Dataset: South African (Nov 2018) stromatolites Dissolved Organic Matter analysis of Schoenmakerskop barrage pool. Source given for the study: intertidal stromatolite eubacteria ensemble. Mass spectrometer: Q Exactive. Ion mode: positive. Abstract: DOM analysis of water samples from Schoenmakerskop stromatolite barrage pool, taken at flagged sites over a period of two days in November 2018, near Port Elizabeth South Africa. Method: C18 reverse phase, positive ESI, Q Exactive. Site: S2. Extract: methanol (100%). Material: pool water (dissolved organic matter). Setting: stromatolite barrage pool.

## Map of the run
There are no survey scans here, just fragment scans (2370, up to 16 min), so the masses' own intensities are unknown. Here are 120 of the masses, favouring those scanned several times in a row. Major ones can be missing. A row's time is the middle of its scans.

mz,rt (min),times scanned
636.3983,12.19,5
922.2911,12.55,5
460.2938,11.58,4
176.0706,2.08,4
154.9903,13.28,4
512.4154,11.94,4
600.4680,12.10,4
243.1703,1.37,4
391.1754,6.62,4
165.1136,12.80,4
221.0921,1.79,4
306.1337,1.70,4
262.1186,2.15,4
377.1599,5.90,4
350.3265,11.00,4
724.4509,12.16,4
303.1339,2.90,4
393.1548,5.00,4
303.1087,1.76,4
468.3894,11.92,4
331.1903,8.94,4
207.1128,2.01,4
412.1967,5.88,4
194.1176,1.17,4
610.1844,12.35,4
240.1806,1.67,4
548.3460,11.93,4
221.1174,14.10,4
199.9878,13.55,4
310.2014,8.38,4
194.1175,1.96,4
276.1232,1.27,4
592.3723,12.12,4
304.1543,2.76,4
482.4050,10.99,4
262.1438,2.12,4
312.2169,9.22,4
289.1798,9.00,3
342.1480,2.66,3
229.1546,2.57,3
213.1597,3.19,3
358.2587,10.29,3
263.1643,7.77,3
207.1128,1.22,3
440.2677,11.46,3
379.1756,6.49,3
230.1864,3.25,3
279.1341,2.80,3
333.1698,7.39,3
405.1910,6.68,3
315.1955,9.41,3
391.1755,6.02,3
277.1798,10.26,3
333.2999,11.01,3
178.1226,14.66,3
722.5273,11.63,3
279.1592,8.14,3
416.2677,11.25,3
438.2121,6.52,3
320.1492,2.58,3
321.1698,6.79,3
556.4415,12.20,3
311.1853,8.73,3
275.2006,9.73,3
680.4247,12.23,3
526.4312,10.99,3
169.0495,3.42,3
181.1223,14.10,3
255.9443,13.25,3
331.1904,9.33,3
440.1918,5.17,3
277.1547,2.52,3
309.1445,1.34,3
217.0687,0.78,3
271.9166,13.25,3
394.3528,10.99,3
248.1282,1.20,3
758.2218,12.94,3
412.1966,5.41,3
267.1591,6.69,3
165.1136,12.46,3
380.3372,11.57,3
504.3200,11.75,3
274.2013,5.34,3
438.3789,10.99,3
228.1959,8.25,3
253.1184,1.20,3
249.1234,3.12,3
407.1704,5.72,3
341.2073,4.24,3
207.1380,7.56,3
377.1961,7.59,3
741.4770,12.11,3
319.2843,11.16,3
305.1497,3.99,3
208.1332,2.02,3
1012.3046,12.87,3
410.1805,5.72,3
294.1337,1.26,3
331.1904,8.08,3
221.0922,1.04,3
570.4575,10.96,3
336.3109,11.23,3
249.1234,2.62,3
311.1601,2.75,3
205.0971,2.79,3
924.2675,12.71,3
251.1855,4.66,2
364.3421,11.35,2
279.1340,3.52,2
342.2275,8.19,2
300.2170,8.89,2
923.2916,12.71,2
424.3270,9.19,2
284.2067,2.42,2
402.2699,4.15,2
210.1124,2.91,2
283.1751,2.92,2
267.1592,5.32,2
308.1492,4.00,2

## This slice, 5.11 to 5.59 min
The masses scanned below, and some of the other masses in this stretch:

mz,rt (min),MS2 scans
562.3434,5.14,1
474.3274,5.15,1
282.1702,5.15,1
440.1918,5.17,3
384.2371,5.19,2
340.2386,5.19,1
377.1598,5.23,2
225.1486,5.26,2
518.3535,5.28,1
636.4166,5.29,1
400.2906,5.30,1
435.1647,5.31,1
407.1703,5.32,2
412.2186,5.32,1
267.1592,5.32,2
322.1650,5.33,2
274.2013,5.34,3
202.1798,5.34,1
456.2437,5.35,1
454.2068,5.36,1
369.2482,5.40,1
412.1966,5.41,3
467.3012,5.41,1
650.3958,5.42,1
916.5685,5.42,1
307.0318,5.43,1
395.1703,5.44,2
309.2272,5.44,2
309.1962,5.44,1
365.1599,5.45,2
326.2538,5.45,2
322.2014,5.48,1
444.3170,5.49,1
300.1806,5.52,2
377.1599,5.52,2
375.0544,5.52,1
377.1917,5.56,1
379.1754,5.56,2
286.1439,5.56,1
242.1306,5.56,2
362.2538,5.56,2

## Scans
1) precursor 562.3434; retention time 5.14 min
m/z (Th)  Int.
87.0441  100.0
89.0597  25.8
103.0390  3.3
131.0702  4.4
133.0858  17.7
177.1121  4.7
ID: C24H52NO13+; most likely C24H48O13 as [M+NH4]+. No structure assigned. Estimated probability 1.00. Class: Organooxygen compounds.
Assigned peaks: 87.0441 C4H7O2+; 89.0597 C4H9O2+; 131.0702 C6H11O3+; 133.0858 C6H13O3+; 177.1121 C8H17O4+
Structure candidates for C24H48O13 [M+NH4]+, most likely first: CC(=O)OCCOCCOCCOCCOCCOCCOCCOCCOCCOCCOCCO (in silico), p=0.22; something else, p=0.78

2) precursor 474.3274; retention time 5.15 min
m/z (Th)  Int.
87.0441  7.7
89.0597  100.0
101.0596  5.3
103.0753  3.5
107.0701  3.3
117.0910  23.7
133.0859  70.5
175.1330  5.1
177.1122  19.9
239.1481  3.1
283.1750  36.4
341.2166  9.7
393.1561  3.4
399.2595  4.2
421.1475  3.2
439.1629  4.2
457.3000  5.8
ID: C21H48NO10+; most likely C21H44O10 as [M+NH4]+. No structure assigned. Estimated probability 0.97. Class: Organooxygen compounds.
Assigned peaks: 87.0441 C4H7O2+; 89.0597 C4H9O2+; 101.0596 C5H9O2+; 117.0910 C6H13O2+; 133.0859 C6H13O3+; 175.1330 C9H19O3+; 177.1122 C8H17O4+; 283.1750 C12H27O7+ (loss of C9H21NO3); 341.2166 C15H33O8+ (loss of C6H15NO2); 399.2595 C18H39O9+ (loss of C3H9NO); 457.3000 C21H45O10+ (loss of NH3)
Structure candidates for C21H44O10 [M+NH4]+, most likely first: CC(CO)OCC(C)OCC(C)OCCOCCOCCOCCOCCOCCO (in silico), p=0.15; CC(O)COC(C)COC(C)COCCOCCOCCOCCOCCOCCO (in silico), p=0.04; something else, p=0.81

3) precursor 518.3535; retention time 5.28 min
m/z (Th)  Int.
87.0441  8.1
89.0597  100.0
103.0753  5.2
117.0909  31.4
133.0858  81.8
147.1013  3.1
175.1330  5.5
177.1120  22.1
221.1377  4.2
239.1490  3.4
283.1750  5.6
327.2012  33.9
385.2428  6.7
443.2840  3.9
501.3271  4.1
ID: C23H52NO11+; most likely C23H48O11 as [M+NH4]+. No structure assigned. Estimated probability 0.95. Class: Organooxygen compounds.
Assigned peaks: 87.0441 C4H7O2+; 89.0597 C4H9O2+; 103.0753 C5H11O2+; 117.0909 C6H13O2+; 133.0858 C6H13O3+; 175.1330 C9H19O3+; 177.1120 C8H17O4+; 221.1377 C10H21O5+; 283.1750 C12H27O7+; 327.2012 C14H31O8+ (loss of C9H21NO3); 385.2428 C17H37O9+ (loss of C6H15NO2); 501.3271 C23H49O11+ (loss of NH3)
Structure candidates for C23H48O11 [M+NH4]+, most likely first: CC(CO)OCC(C)OCC(C)OCCOCCOCCOCCOCCOCCOCCO (in silico), p=0.16; something else, p=0.84

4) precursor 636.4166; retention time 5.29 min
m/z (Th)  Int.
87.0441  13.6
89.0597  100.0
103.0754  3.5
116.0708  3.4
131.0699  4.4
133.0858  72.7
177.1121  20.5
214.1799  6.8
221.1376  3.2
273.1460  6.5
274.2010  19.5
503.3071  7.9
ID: C28H62NO14+; most likely C28H58O14 as [M+NH4]+. No structure assigned. Estimated probability 0.91. Class: Organooxygen compounds.
Assigned peaks: 87.0441 C4H7O2+; 89.0597 C4H9O2+; 131.0699 C6H11O3+; 133.0858 C6H13O3+; 177.1121 C8H17O4+; 214.1799 C12H24NO2+; 274.2010 C14H28NO4+; 503.3071 C22H47O12+ (loss of C6H15NO2)
Structure candidates for C28H58O14 [M+NH4]+, most likely first: CCOCCOCCOCCOCCOCCOCCOCCOCCOCCOCCOCCOCCOCCO, p=0.19; OCCOCCOCCOCCOCCOCCOCCCCOCCOCCOCCOCCOCCOCCO (in silico), p=0.13; something else, p=0.68

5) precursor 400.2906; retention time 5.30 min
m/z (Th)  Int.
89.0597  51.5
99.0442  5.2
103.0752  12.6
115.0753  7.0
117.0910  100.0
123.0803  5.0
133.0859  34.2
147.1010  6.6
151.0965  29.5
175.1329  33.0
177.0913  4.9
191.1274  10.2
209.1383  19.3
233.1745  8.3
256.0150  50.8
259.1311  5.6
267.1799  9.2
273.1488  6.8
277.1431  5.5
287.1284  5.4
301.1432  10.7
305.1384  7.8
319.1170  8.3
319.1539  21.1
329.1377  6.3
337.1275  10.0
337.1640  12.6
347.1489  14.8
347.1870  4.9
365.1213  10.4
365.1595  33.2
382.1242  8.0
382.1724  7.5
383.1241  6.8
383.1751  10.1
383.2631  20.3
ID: C18H42NO8+; most likely C18H38O8 as [M+NH4]+. No structure assigned. Estimated probability 0.95. Class: Organooxygen compounds.
Assigned peaks: 89.0597 C4H9O2+; 99.0442 C5H7O2+; 103.0752 C5H11O2+; 115.0753 C6H11O2+; 117.0910 C6H13O2+; 123.0803 C8H11O+; 133.0859 C6H13O3+; 147.1010 C7H15O3+; 151.0965 C6H15O4+; 175.1329 C9H19O3+; 177.0913 C11H13O2+; 191.1274 C9H19O4+; 209.1383 C9H21O5+ (loss of C9H21NO3); 267.1799 C12H27O6+ (loss of C6H15NO2); 383.2631 C18H39O8+ (loss of NH3)
Structure candidates for C18H38O8 [M+NH4]+, most likely first: CC(CO)OCC(C)OCC(C)OCC(C)OCCOCCOCCO (in silico), p=0.06; OCCCOCCCOCCCOCCCOCCOCCOCCO (in silico), p=0.04; something else, p=0.90

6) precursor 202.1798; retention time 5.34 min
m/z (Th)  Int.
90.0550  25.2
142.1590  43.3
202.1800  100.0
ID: C11H24NO2+; most likely C11H23NO2 as [M+H]+. No structure assigned. Estimated probability 0.97. Class: Carboxylic acids and derivatives.
Assigned peaks: 90.0550 C3H8NO2+ (loss of C8H16); 142.1590 C9H20N+ (loss of C2H4O2); 202.1800 precursor

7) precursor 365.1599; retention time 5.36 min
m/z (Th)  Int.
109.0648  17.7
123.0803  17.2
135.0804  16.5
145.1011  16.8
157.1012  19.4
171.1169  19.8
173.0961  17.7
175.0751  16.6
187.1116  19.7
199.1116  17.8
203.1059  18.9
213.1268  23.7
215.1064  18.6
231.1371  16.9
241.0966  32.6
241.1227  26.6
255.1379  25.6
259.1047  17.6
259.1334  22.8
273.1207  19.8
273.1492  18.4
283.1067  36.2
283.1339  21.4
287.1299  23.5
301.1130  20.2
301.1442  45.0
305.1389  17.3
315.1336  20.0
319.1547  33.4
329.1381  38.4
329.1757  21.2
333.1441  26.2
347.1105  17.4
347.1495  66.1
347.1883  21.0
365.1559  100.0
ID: Mass differences fit H2O to 347.1495, 2 H2O to 329.1381, CH2O2 to 319.1547, CH2O2 + H2O to 301.1442. Low-mass fragments fit 171.1169 C13H15+, 157.1012 C12H13+, 145.1011 C11H13+, 135.0804 C9H11O+, 123.0803 C8H11O+, 109.0648 C7H9O+. Formula candidates: C16H27N2NaO4P+ 0.43. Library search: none.

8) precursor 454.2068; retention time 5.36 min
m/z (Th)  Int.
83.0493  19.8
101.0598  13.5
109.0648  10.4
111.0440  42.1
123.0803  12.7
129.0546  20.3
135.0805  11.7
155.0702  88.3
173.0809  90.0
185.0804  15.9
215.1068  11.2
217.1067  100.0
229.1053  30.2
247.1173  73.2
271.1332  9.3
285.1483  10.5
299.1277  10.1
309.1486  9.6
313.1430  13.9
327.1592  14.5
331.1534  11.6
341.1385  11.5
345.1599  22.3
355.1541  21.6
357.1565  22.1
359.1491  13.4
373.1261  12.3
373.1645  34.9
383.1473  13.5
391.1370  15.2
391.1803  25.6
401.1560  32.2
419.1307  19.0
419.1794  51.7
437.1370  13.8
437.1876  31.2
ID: Tentative composition C22H32NO9+. Estimated probability 0.87.
Assigned peaks: 83.0493 C5H7O+; 101.0598 C5H9O2+; 109.0648 C7H9O+; 111.0440 C6H7O2+; 123.0803 C8H11O+; 129.0546 C6H9O3+; 135.0805 C9H11O+; 155.0702 C8H11O3+; 173.0809 C8H13O4+; 185.0804 C9H13O4+; 215.1068 C14H15O2+; 217.1067 C10H17O5+; 247.1173 C11H19O6+; 271.1332 C17H19O3+ (loss of C5H13NO6); 285.1483 C18H21O3+ (loss of C4H11NO6); 309.1486 C20H21O3+; 313.1430 C19H21O4+; 327.1592 C20H23O4+; 331.1534 C19H23O5+ (loss of C3H9NO4); 341.1385 C20H21O5+; 355.1541 C21H23O5+; 357.1565 C20H23NO5+•; 359.1491 C20H23O6+; 373.1645 C21H25O6+

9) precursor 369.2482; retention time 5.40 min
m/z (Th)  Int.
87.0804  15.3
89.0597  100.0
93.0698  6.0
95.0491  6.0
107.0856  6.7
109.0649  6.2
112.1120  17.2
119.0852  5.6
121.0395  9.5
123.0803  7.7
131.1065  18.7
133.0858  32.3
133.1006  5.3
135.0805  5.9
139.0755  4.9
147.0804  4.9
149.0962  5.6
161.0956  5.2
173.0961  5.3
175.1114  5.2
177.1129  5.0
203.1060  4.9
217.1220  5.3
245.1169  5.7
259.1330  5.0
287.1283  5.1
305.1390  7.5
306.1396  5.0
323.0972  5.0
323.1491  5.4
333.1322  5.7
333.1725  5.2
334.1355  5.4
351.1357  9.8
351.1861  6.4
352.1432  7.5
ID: Tentative composition C18H33N4O4+. A better scan would help confirm this. Estimated probability 0.63.
Assigned peaks: 87.0804 C5H11O+; 93.0698 C7H9+; 95.0491 C6H7O+; 107.0856 C8H11+; 109.0649 C7H9O+; 112.1120 C7H14N+; 119.0852 C9H11+; 121.0395 C6H5N2O+; 123.0803 C8H11O+; 131.1065 C7H15O2+; 133.1006 C10H13+; 135.0805 C9H11O+; 139.0755 C8H11O2+; 147.0804 C10H11O+; 149.0962 C10H13O+; 161.0956 C11H13O+; 173.0961 C12H13O+; 175.1114 C12H15O+ (loss of C6H18N4O3)

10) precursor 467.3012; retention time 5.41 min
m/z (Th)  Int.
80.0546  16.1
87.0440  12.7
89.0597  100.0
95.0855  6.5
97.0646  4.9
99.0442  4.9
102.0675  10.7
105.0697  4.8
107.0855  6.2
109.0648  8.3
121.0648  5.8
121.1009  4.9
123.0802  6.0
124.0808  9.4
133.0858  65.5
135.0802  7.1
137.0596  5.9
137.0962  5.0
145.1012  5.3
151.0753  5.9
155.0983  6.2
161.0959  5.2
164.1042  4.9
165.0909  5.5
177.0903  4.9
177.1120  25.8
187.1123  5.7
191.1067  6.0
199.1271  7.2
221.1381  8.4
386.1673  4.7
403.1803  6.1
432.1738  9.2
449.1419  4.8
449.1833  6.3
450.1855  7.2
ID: Low-mass fragments fit 165.0909 C10H13O2+, 151.0753 C9H11O2+, 145.1012 C11H13+, 137.0596 C8H9O2+, 135.0802 C9H11O+, 133.0858 C6H13O3+, 123.0802 C8H11O+, 121.0648 C8H9O+, 109.0648 C7H9O+, 107.0855 C8H11+, 95.0855 C7H11+, 89.0597 C4H9O2+, 87.0440 C4H7O2+. Possible markers: 133.0858 (polyethylene glycol unit), 89.0597 (polyethylene glycol unit). Formula candidates: C26H43O7+ 0.14. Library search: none.

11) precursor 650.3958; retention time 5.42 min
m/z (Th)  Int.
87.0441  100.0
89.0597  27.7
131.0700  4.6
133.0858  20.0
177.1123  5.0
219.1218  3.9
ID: [M+NH4]+ of C28H56O15, probably CC(=O)OCCOCCOCCOCCOCCOCCOCCOCCOCCOCCOCCOCCOCCO. Estimated probability 0.75. Class: Carboxylic acids and derivatives.
Assigned peaks: 87.0441 C4H7O2+; 89.0597 C4H9O2+; 131.0700 C6H11O3+; 133.0858 C6H13O3+; 177.1123 C8H17O4+
Structure candidates for C28H56O15 [M+NH4]+, most likely first: CC(=O)OCCOCCOCCOCCOCCOCCOCCOCCOCCOCCOCCOCCOCCO, p=0.75; something else, p=0.25

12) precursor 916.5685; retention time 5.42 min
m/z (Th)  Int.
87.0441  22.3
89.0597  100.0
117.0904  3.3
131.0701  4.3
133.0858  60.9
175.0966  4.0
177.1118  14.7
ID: [M+NH4]+ of C40H82O21, probably OCCOCCOCCOCCOCCOCCOCCOCCOCCOCCOCCOCCOCCOCCOCCOCCOCCOCCOCCOCCO. Estimated probability 0.77. Class: Organooxygen compounds.
Assigned peaks: 87.0441 C4H7O2+; 89.0597 C4H9O2+ (piece *CCOCCO); 131.0701 C6H11O3+; 133.0858 C6H13O3+ (piece *CCOCCOCCO); 177.1118 C8H17O4+ (piece *CCOCCOCCOCCO)
Structure candidates for C40H82O21 [M+NH4]+, most likely first: OCCOCCOCCOCCOCCOCCOCCOCCOCCOCCOCCOCCOCCOCCOCCOCCOCCOCCOCCOCCO, p=0.77; something else, p=0.23

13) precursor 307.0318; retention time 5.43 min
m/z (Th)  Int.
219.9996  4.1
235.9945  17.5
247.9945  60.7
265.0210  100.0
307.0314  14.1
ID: Tentative composition C12H11N4O2S2+. Estimated probability 0.54.
Assigned peaks: 219.9996 C9H6N3S2+ (loss of C3H5NO2); 235.9945 C9H6N3OS2+ (loss of C3H5NO); 247.9945 C10H6N3OS2+ (loss of C2H5NO); 265.0210 C10H9N4OS2+ (loss of C2H2O); 307.0314 precursor

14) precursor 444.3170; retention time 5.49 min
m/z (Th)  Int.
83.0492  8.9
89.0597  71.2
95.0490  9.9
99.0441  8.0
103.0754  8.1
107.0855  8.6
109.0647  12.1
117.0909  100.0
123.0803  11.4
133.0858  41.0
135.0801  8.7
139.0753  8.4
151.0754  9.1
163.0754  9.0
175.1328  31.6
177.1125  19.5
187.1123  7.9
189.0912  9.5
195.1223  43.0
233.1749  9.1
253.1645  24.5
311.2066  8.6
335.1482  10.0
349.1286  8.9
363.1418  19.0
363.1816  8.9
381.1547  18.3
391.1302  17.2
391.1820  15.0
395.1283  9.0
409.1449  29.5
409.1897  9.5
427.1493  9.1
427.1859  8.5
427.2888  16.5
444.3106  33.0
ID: C20H46NO9+; most likely C20H42O9 as [M+NH4]+. No structure assigned. Estimated probability 0.96. Class: Organooxygen compounds.
Assigned peaks: 83.0492 C5H7O+; 89.0597 C4H9O2+; 95.0490 C6H7O+; 99.0441 C5H7O2+; 103.0754 C5H11O2+; 107.0855 C8H11+; 109.0647 C7H9O+; 117.0909 C6H13O2+; 123.0803 C8H11O+; 133.0858 C6H13O3+; 135.0801 C9H11O+; 139.0753 C8H11O2+; 151.0754 C9H11O2+; 163.0754 C10H11O2+; 175.1328 C9H19O3+; 177.1125 C8H17O4+; 187.1123 C13H15O+; 189.0912 C12H13O2+; 195.1223 C8H19O5+; 233.1749 C12H25O4+; 253.1645 C11H25O6+ (loss of C9H21NO3); 311.2066 C14H31O7+ (loss of C6H15NO2); 427.2888 C20H43O9+ (loss of NH3)

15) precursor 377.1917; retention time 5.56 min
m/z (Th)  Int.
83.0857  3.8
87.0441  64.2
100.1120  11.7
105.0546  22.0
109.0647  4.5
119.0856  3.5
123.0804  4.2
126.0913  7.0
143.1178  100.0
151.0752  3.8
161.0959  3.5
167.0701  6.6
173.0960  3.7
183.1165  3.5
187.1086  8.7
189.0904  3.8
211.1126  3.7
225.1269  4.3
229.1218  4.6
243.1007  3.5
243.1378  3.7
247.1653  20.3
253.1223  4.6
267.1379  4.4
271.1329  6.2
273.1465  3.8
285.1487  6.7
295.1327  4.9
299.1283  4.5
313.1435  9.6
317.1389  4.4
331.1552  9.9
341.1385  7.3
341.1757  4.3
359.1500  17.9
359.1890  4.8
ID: C16H29N2O8+; most likely C16H28N2O8 as [M+H]+. No structure assigned. Estimated probability 0.93. Class: Carboxylic acids and derivatives.
Assigned peaks: 87.0441 C4H7O2+; 100.1120 C6H14N+; 105.0546 C4H9O3+; 109.0647 C7H9O+; 123.0804 C8H11O+; 126.0913 C7H12NO+; 143.1178 C7H15N2O+; 167.0701 C9H11O3+; 229.1218 C15H17O2+; 247.1653 C11H23N2O4+ (loss of C5H6O4)

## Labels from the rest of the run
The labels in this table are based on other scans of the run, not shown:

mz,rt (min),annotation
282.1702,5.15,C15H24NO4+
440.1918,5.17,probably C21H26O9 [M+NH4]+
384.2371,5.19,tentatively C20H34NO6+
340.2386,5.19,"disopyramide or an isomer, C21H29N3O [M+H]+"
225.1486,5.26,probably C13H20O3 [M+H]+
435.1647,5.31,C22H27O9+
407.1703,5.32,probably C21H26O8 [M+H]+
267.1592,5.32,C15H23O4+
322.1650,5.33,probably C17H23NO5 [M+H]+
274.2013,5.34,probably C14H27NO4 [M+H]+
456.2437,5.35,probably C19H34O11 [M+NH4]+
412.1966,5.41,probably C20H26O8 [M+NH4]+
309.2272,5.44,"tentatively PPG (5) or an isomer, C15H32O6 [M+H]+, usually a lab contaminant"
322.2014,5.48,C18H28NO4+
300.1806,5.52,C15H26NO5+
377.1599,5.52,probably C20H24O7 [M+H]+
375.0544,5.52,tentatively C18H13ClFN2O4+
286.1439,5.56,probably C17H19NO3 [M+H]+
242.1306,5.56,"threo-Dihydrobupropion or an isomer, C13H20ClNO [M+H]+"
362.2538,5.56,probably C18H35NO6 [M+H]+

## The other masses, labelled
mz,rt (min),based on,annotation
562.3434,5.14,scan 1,probably C24H48O13 [M+NH4]+
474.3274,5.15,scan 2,"probably C21H44O10 [M+NH4]+, in a PEG-type series, so probably a contaminant"
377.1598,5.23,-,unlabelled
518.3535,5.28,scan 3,"probably C23H48O11 [M+NH4]+, in a PEG-type series, so probably a contaminant"
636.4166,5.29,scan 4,"probably C28H58O14 [M+NH4]+, in a PEG-type series, so probably a contaminant"
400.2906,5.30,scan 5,probably C18H38O8 [M+NH4]+
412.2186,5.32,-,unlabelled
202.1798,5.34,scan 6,probably C11H23NO2 [M+H]+
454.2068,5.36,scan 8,tentatively C22H32NO9+
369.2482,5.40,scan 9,tentatively C18H33N4O4+
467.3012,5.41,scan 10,unlabelled
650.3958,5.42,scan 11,"likely CC(=O)OCCOCCOCCOCCOCCOCCOCCOCCOCCOCCOCCOCCOCCO, C28H56O15 [M+NH4]+, usually a lab contaminant"
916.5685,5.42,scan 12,"likely OCCOCCOCCOCCOCCOCCOCCOCCOCCOCCOCCOCCOCCOCCOCCOCCOCCOCCOCCOCCO, C40H82O21 [M+NH4]+, usually a lab contaminant"
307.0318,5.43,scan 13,tentatively C12H11N4O2S2+
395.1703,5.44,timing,probably [M+H]+ of the molecule that gives 412.1966 (C20H26O8)
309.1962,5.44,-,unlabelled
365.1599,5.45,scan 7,unlabelled
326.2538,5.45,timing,"probably [M+NH4]+ of the molecule that gives 309.2272 (tentatively PPG (5) or an isomer), usually a lab contaminant"
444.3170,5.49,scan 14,probably C20H42O9 [M+NH4]+
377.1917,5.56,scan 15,probably C16H28N2O8 [M+H]+
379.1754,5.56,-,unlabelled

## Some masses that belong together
- At 5.41 min, 2 masses probably come from one molecule, C20H26O8: 412.1966 [M+NH4]+ and 395.1703 [M+H]+.
- At 5.44 min, 2 masses probably come from one molecule, tentatively PPG (5) or an isomer (C15H32O6), usually a lab contaminant: 309.2272 [M+H]+ and 326.2538 [M+NH4]+.